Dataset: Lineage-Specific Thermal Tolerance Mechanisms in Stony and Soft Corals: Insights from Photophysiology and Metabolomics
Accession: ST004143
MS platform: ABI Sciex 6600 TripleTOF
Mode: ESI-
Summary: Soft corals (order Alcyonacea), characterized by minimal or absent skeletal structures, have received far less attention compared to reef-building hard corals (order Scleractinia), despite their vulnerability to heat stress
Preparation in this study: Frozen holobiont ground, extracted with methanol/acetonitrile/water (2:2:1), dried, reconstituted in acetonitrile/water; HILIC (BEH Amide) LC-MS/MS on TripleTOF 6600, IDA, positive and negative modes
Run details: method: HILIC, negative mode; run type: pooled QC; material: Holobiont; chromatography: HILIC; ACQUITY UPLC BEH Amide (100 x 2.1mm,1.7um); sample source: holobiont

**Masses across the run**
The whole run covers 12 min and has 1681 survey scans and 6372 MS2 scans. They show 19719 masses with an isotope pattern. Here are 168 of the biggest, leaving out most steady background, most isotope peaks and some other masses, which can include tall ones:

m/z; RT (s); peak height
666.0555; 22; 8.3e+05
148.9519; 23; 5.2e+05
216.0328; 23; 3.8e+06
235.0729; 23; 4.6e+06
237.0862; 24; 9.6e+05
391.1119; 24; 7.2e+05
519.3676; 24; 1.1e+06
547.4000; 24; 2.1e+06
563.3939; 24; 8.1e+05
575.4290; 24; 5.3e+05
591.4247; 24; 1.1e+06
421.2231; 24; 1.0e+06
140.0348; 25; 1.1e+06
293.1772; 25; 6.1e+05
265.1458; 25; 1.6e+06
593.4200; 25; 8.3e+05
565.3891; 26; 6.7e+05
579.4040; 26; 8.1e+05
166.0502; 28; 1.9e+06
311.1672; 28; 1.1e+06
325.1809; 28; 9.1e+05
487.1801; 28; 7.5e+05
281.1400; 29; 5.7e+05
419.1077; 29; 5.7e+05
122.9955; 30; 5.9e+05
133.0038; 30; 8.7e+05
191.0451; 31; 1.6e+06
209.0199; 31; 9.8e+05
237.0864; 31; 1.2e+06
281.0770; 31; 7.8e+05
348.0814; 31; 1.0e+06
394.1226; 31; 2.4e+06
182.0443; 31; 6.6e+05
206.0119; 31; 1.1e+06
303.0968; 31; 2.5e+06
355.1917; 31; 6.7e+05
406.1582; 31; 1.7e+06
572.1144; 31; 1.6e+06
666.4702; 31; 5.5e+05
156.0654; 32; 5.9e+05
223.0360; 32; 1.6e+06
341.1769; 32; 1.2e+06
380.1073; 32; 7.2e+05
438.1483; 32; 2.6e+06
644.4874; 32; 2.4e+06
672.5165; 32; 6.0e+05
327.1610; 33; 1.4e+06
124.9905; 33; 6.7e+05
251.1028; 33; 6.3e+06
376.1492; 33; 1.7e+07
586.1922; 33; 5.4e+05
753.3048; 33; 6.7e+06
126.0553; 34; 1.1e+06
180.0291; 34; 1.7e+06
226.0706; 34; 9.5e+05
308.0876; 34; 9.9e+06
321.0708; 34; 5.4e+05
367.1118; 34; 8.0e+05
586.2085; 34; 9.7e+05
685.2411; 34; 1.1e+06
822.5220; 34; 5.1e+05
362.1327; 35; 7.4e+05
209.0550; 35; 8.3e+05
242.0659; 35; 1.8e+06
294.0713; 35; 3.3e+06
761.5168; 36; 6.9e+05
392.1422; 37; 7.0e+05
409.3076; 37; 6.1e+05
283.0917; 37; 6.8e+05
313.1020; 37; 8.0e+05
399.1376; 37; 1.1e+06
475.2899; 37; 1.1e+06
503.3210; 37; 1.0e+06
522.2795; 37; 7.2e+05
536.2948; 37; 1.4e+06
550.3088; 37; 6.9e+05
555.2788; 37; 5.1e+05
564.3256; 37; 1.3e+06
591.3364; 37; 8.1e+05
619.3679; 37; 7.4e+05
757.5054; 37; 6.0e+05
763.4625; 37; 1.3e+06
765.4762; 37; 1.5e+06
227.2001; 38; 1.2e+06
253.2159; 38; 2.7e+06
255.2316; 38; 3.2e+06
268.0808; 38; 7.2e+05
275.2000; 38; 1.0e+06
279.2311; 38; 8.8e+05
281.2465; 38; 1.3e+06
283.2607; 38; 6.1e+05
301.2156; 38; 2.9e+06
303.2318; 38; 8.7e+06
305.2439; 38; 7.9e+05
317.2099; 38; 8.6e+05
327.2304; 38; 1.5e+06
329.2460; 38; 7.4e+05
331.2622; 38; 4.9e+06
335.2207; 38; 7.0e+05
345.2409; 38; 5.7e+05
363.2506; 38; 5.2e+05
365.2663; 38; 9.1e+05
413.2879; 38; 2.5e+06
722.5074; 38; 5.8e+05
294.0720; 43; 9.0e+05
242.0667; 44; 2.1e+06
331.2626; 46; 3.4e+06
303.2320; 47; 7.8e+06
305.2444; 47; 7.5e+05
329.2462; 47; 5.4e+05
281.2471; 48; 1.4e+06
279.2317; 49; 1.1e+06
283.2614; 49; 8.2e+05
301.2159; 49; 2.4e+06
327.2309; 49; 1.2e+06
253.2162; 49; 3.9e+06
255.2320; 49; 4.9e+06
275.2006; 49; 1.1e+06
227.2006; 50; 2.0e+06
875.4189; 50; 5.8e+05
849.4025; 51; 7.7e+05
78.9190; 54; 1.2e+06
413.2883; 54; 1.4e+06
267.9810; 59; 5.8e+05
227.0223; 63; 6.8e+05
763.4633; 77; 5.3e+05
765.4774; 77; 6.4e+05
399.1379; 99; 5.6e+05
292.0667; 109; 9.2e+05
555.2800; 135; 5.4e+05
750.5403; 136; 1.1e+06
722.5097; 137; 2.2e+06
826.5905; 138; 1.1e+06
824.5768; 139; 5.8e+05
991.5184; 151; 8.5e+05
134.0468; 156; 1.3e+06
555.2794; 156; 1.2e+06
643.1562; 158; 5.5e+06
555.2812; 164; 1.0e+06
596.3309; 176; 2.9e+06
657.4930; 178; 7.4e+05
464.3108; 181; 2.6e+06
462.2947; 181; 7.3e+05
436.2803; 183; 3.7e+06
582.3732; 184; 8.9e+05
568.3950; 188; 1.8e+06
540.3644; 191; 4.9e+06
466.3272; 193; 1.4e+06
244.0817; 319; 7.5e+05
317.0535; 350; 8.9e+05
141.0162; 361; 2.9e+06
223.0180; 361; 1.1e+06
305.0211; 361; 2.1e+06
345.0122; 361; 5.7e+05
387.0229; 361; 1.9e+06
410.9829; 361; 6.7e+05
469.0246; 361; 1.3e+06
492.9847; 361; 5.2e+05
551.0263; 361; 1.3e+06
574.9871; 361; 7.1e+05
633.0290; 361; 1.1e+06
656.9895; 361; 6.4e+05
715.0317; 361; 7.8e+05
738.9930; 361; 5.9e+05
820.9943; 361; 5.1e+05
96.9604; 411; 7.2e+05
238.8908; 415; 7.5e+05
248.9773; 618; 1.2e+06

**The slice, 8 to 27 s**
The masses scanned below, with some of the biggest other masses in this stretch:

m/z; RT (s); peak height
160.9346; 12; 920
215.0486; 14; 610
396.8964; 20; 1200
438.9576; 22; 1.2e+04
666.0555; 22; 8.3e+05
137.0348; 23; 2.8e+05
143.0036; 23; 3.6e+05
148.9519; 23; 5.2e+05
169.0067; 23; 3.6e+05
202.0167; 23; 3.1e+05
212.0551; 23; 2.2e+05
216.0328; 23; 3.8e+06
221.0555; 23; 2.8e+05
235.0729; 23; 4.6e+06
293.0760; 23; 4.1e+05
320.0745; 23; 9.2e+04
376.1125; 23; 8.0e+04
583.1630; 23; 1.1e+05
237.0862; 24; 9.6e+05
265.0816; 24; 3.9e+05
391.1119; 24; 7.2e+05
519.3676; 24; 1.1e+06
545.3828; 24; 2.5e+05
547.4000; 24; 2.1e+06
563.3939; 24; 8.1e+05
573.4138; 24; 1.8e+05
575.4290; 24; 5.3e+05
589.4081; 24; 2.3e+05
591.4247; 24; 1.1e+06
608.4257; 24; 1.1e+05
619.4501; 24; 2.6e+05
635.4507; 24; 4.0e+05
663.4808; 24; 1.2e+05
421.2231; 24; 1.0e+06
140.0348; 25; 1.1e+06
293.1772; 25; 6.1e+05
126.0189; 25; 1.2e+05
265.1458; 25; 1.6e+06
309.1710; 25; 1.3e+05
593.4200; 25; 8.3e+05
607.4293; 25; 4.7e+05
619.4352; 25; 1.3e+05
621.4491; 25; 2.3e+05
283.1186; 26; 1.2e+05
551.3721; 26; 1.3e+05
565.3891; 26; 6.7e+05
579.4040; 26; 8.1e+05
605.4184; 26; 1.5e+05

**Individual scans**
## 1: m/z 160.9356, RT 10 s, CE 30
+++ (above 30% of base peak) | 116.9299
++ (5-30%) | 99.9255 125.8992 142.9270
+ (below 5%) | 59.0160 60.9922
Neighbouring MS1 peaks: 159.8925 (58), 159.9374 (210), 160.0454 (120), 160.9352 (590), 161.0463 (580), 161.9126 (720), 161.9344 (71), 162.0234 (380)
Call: Reads as inorganic or metal-containing ion. Confidence 0.80. The spectrum may be mixed.

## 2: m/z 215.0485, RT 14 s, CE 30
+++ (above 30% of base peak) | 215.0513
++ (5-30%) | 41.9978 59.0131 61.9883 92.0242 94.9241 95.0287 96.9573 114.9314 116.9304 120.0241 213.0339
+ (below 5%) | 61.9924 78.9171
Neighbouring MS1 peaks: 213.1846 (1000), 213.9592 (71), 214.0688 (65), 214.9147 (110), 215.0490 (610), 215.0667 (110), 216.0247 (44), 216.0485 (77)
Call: Tentative formulas, best first: C8H11N2O3S- 0.82. Assuming C8H11N2O3S-: assigned ions: 59.0131 C2H3O2-, 41.9978 CNO-. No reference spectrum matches.

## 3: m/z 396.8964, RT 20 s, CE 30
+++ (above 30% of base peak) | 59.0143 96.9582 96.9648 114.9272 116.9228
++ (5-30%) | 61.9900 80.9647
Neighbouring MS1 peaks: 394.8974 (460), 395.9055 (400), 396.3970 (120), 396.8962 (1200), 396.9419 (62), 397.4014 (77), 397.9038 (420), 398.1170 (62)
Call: Reads as inorganic or metal-containing ion. Confidence 0.80.

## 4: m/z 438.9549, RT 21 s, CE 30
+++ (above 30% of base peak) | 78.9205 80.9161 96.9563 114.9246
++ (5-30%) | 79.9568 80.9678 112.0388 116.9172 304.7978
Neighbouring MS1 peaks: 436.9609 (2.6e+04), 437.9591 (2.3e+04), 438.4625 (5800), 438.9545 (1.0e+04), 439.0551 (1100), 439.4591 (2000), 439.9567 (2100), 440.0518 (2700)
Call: Reads as inorganic or metal-containing ion. Confidence 0.80.

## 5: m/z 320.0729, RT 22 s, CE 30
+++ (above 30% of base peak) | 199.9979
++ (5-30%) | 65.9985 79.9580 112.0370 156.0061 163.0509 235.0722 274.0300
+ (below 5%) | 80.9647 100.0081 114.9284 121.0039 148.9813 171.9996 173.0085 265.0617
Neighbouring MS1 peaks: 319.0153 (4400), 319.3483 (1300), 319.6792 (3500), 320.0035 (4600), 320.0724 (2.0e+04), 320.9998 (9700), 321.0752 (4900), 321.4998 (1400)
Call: Tentative formulas, best first: C11H18N3O4S2- 0.22. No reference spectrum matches.

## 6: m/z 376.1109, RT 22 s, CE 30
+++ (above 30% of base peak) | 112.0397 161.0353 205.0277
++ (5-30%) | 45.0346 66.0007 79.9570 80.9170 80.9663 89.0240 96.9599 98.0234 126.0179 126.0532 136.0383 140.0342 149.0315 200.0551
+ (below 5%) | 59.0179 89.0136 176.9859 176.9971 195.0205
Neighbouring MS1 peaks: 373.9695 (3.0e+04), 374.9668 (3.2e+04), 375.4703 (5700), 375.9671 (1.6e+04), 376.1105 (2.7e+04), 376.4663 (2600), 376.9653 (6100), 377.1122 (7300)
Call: Fragments with one fitting formula: 89.0240 C3H5O3-, 45.0346 C2H5O-. Often a marker: 89.0240 (lactate); isomers are possible. Tentative formulas, best first: C15H20F2N3O4S- 0.46. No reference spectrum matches.

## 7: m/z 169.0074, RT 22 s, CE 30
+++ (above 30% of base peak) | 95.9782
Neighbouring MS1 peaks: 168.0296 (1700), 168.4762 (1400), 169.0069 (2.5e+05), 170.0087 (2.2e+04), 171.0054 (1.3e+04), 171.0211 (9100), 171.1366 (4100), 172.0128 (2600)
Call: Ion formula probably C6H5N2O2S-. This scan alone may not settle the call. Confidence 0.81.

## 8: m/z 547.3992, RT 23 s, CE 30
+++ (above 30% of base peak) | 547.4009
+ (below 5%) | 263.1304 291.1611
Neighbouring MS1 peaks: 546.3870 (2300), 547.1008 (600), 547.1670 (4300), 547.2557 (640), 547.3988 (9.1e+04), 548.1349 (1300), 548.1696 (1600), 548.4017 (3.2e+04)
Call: Ion formula probably C33H55O6-. Confidence 0.85.
Fragment ions: 547.4009 C33H55O6- (precursor) | 291.1611 C17H23O4- | 263.1304 C15H19O4-

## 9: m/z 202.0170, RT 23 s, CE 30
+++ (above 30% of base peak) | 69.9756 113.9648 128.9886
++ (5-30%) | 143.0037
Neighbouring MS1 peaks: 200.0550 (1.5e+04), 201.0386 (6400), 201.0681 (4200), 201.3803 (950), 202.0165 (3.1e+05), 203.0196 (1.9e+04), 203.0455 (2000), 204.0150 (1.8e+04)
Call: Likely formula C7H9NO4S ([M-H]-, ion C7H8NO4S-). Confidence 0.86.
Fragment ions: 113.9648 C3NO2S- (loss of C4H8O2) | 69.9756 C2NS- (loss of C5H8O4)

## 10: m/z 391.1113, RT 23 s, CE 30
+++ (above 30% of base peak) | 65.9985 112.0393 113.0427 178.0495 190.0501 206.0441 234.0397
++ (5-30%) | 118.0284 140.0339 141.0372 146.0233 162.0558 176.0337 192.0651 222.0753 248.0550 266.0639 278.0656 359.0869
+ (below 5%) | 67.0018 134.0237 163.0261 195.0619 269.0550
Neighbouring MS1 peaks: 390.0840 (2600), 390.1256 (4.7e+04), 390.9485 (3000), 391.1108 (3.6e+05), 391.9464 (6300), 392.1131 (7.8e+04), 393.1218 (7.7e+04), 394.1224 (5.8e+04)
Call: Likely formula C18H20N2O8 ([M-H]-, ion C18H19N2O8-). Confidence 0.79.
Fragment ions: 359.0869 C17H15N2O7- (loss of CH4O) | 278.0656 C13H12NO6- (loss of C5H7NO2) | 266.0639 C12H12NO6- (loss of C6H7NO2) | 248.0550 C12H10NO5- (loss of C6H9NO3) | 234.0397 C11H8NO5- (loss of C7H11NO3) | 222.0753 C11H12NO4- (loss of C7H7NO4) | 206.0441 C10H8NO4- (loss of C8H11NO4) | 192.0651 C10H10NO3- (loss of C8H9NO5) | 190.0501 C10H8NO3- | 178.0495 C9H8NO3- | 176.0337 C9H6NO3- | 162.0558 C9H8NO2- | 140.0339 C6H6NO3- | 118.0284 C7H4NO- | 112.0393 C5H6NO2- | 65.9985 C3NO-

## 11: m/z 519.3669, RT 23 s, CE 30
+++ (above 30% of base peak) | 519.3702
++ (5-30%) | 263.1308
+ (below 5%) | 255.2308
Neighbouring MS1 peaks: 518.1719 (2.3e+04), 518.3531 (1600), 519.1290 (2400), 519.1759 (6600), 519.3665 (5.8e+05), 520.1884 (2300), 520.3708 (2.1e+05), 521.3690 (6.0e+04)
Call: The ion is C31H51O6-. This scan alone may not settle the call. Confidence 0.95.
Fragment ions: 519.3702 C31H51O6- (precursor) | 263.1308 C15H19O4- | 255.2308 C16H31O2-

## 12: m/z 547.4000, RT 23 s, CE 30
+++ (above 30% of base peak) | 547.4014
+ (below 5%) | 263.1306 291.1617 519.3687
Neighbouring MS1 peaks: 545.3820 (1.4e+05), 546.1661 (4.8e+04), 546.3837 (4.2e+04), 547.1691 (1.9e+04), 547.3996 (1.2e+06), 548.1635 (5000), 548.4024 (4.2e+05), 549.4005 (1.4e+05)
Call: Ion formula probably C33H55O6-. Confidence 0.85.
Fragment ions: 547.4014 C33H55O6- (precursor) | 519.3687 C31H51O6- (loss of C2H4) | 291.1617 C17H23O4- | 263.1306 C15H19O4-

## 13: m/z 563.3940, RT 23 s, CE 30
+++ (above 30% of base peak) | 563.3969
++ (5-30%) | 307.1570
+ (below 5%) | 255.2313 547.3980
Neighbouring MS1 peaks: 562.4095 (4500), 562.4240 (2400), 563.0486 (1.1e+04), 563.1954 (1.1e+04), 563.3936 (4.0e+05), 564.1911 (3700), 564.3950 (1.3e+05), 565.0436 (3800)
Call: Ion formula probably C33H55O7-. Another ion of the same compound would help confirm this. Confidence 0.77.
Fragment ions: 563.3969 C33H55O7- (precursor) | 307.1570 C17H23O5- | 255.2313 C16H31O2-

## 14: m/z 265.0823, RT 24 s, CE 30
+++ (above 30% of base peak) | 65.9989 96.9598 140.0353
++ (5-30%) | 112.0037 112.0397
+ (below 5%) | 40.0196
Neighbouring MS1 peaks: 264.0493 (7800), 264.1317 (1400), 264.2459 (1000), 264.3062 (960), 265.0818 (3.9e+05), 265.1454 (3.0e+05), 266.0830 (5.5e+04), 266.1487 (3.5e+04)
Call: Ion formula probably C12H13N2O5-. Another ion of the same compound would help confirm this. Confidence 0.83.
Fragment ions: 140.0353 C6H6NO3- (loss of C6H7NO2) | 112.0397 C5H6NO2- (loss of C7H7NO3) | 112.0037 C4H2NO3- (loss of C8H11NO2) | 65.9989 C3NO- (loss of C9H13NO4)

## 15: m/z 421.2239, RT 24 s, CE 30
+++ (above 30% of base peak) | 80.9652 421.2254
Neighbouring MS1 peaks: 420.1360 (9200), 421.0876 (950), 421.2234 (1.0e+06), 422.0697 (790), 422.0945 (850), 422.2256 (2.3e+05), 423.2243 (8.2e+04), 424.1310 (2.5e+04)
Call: [M-H]- of C20H38O7S; best candidate, uncertain: Docusate, CCCCC(CC)COC(=O)CC(C(=O)OCC(CC)CCCC)S(=O)(=O)O. Confidence 0.52. Likely class: Fatty Acyls.
Fragment ions: 421.2254 C20H37O7S- (precursor) | 80.9652 HO3S-
Candidates for C20H38O7S [M-H]-, with the chance of each: Docusate, CCCCC(CC)COC(=O)CC(C(=O)OCC(CC)CCCC)S(=O)(=O)O, p=0.52 | CC(COC(=O)CC(C(=O)OCC(C)CC(C)(C)C)S(=O)(=O)O)CC(C)(C)C, p=0.09 | 1,4-dioctoxy-1,4-dioxobutane-2-sulfonic acid, CCCCCCCCOC(=O)CC(C(=O)OCCCCCCCC)S(=O)(=O)O, p=0.08 | 1,4-di(octan-4-yloxy)-1,4-dioxobutane-2-sulfonic acid, CCCCC(CCC)OC(=O)CC(C(=O)OC(CCC)CCCC)S(=O)(=O)O, p=0.05 | 1,4-di(octan-2-yloxy)-1,4-dioxobutane-2-sulfonic acid, CCCCCCC(C)OC(=O)CC(C(=O)OC(C)CCCCCC)S(=O)(=O)O, p=0.04 | other, p=0.22

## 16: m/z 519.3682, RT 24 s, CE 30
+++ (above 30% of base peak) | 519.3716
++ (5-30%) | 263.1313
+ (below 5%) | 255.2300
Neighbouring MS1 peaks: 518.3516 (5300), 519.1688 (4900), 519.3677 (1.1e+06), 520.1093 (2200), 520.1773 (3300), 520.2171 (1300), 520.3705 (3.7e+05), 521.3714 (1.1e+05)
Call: Elutes with scan 12, which has this ion among its fragments, so it may be a piece broken off in the ion source. From this scan alone: The ion is C31H51O6-. This scan alone may not settle the call. Confidence 0.95.
Fragment ions: 519.3716 C31H51O6- (precursor) | 263.1313 C15H19O4- | 255.2300 C16H31O2-

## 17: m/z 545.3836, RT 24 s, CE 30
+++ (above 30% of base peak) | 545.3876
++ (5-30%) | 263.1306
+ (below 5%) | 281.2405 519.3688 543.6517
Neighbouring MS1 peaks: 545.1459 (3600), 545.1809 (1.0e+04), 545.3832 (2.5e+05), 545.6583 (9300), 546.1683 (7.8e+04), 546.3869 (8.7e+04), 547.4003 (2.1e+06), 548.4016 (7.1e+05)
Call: Ion formula probably C33H53O6-. This scan alone may not settle the call. Confidence 0.80.
Fragment ions: 545.3876 C33H53O6- (precursor) | 519.3688 C31H51O6- (loss of C2H2) | 263.1306 C15H19O4-

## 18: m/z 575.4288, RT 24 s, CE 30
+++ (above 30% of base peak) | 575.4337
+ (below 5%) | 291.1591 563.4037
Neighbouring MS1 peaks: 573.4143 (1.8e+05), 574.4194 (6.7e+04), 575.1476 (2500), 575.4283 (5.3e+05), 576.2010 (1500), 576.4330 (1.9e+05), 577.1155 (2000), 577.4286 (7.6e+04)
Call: Ion formula probably C35H59O6-. Another ion of the same compound would help confirm this.

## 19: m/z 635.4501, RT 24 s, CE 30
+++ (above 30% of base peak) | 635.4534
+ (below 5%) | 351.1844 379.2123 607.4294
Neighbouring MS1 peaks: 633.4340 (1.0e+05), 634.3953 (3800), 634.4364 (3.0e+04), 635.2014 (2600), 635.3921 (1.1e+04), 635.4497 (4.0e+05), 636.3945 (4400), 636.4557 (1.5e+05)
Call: Ion formula probably C37H63O8-. Another ion of the same compound would help confirm this. Confidence 0.78.
Fragment ions: 635.4534 C37H63O8- (precursor) | 379.2123 C21H31O6- | 351.1844 C19H27O6-

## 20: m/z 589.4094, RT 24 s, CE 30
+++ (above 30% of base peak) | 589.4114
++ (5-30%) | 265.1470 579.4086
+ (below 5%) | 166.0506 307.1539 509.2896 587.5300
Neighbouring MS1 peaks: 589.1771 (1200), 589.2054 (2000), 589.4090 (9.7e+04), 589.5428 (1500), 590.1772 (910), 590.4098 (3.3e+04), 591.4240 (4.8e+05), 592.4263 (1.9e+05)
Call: Ion formula probably C35H57O7-. This scan alone may not settle the call. Confidence 0.83.
Fragment ions: 589.4114 C35H57O7- (precursor) | 307.1539 C17H23O5- | 265.1470 C15H21O4-

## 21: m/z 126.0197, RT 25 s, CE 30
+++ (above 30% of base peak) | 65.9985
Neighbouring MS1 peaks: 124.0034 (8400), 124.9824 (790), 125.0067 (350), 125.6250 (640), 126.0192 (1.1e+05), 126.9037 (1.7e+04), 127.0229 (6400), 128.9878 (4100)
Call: The ion is C5H4NO3-. This scan alone may not settle the call. Confidence 0.95.
Fragment ions: 65.9985 C3NO- (loss of C2H4O2)

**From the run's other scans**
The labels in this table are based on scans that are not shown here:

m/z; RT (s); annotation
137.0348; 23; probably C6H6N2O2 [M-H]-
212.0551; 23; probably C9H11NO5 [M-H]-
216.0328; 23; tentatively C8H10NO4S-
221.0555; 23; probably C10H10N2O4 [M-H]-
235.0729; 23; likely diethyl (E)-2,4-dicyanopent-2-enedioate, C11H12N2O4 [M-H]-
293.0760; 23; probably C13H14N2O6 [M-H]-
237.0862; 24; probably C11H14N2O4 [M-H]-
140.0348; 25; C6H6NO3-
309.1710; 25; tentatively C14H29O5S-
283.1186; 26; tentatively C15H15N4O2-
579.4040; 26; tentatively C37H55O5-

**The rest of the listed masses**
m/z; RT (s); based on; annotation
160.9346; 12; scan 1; probably an inorganic or metal-containing ion
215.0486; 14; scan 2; not assigned
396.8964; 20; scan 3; probably an inorganic or metal-containing ion
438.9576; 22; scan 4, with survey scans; probably an isotope peak of 437.9586
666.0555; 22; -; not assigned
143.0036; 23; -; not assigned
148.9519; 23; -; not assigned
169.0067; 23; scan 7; tentatively C6H5N2O2S-
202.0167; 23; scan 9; probably C7H9NO4S [M-H]-
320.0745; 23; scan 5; not assigned
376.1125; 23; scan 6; not assigned
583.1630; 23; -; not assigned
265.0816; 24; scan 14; tentatively C12H13N2O5-
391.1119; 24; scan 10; probably C18H20N2O8 [M-H]-
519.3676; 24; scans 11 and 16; probably C31H51O6-
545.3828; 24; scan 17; tentatively C33H53O6-
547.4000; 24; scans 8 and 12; tentatively C33H55O6-
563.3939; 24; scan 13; tentatively C33H55O7-
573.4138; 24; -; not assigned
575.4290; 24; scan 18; tentatively C35H59O6-
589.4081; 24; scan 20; tentatively C35H57O7-
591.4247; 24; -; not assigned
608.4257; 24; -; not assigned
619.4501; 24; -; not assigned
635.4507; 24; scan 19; tentatively C37H63O8-
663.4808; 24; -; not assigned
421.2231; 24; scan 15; tentatively Docusate, C20H38O7S [M-H]-, usually a lab contaminant
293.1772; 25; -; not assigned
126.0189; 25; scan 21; probably C5H4NO3-
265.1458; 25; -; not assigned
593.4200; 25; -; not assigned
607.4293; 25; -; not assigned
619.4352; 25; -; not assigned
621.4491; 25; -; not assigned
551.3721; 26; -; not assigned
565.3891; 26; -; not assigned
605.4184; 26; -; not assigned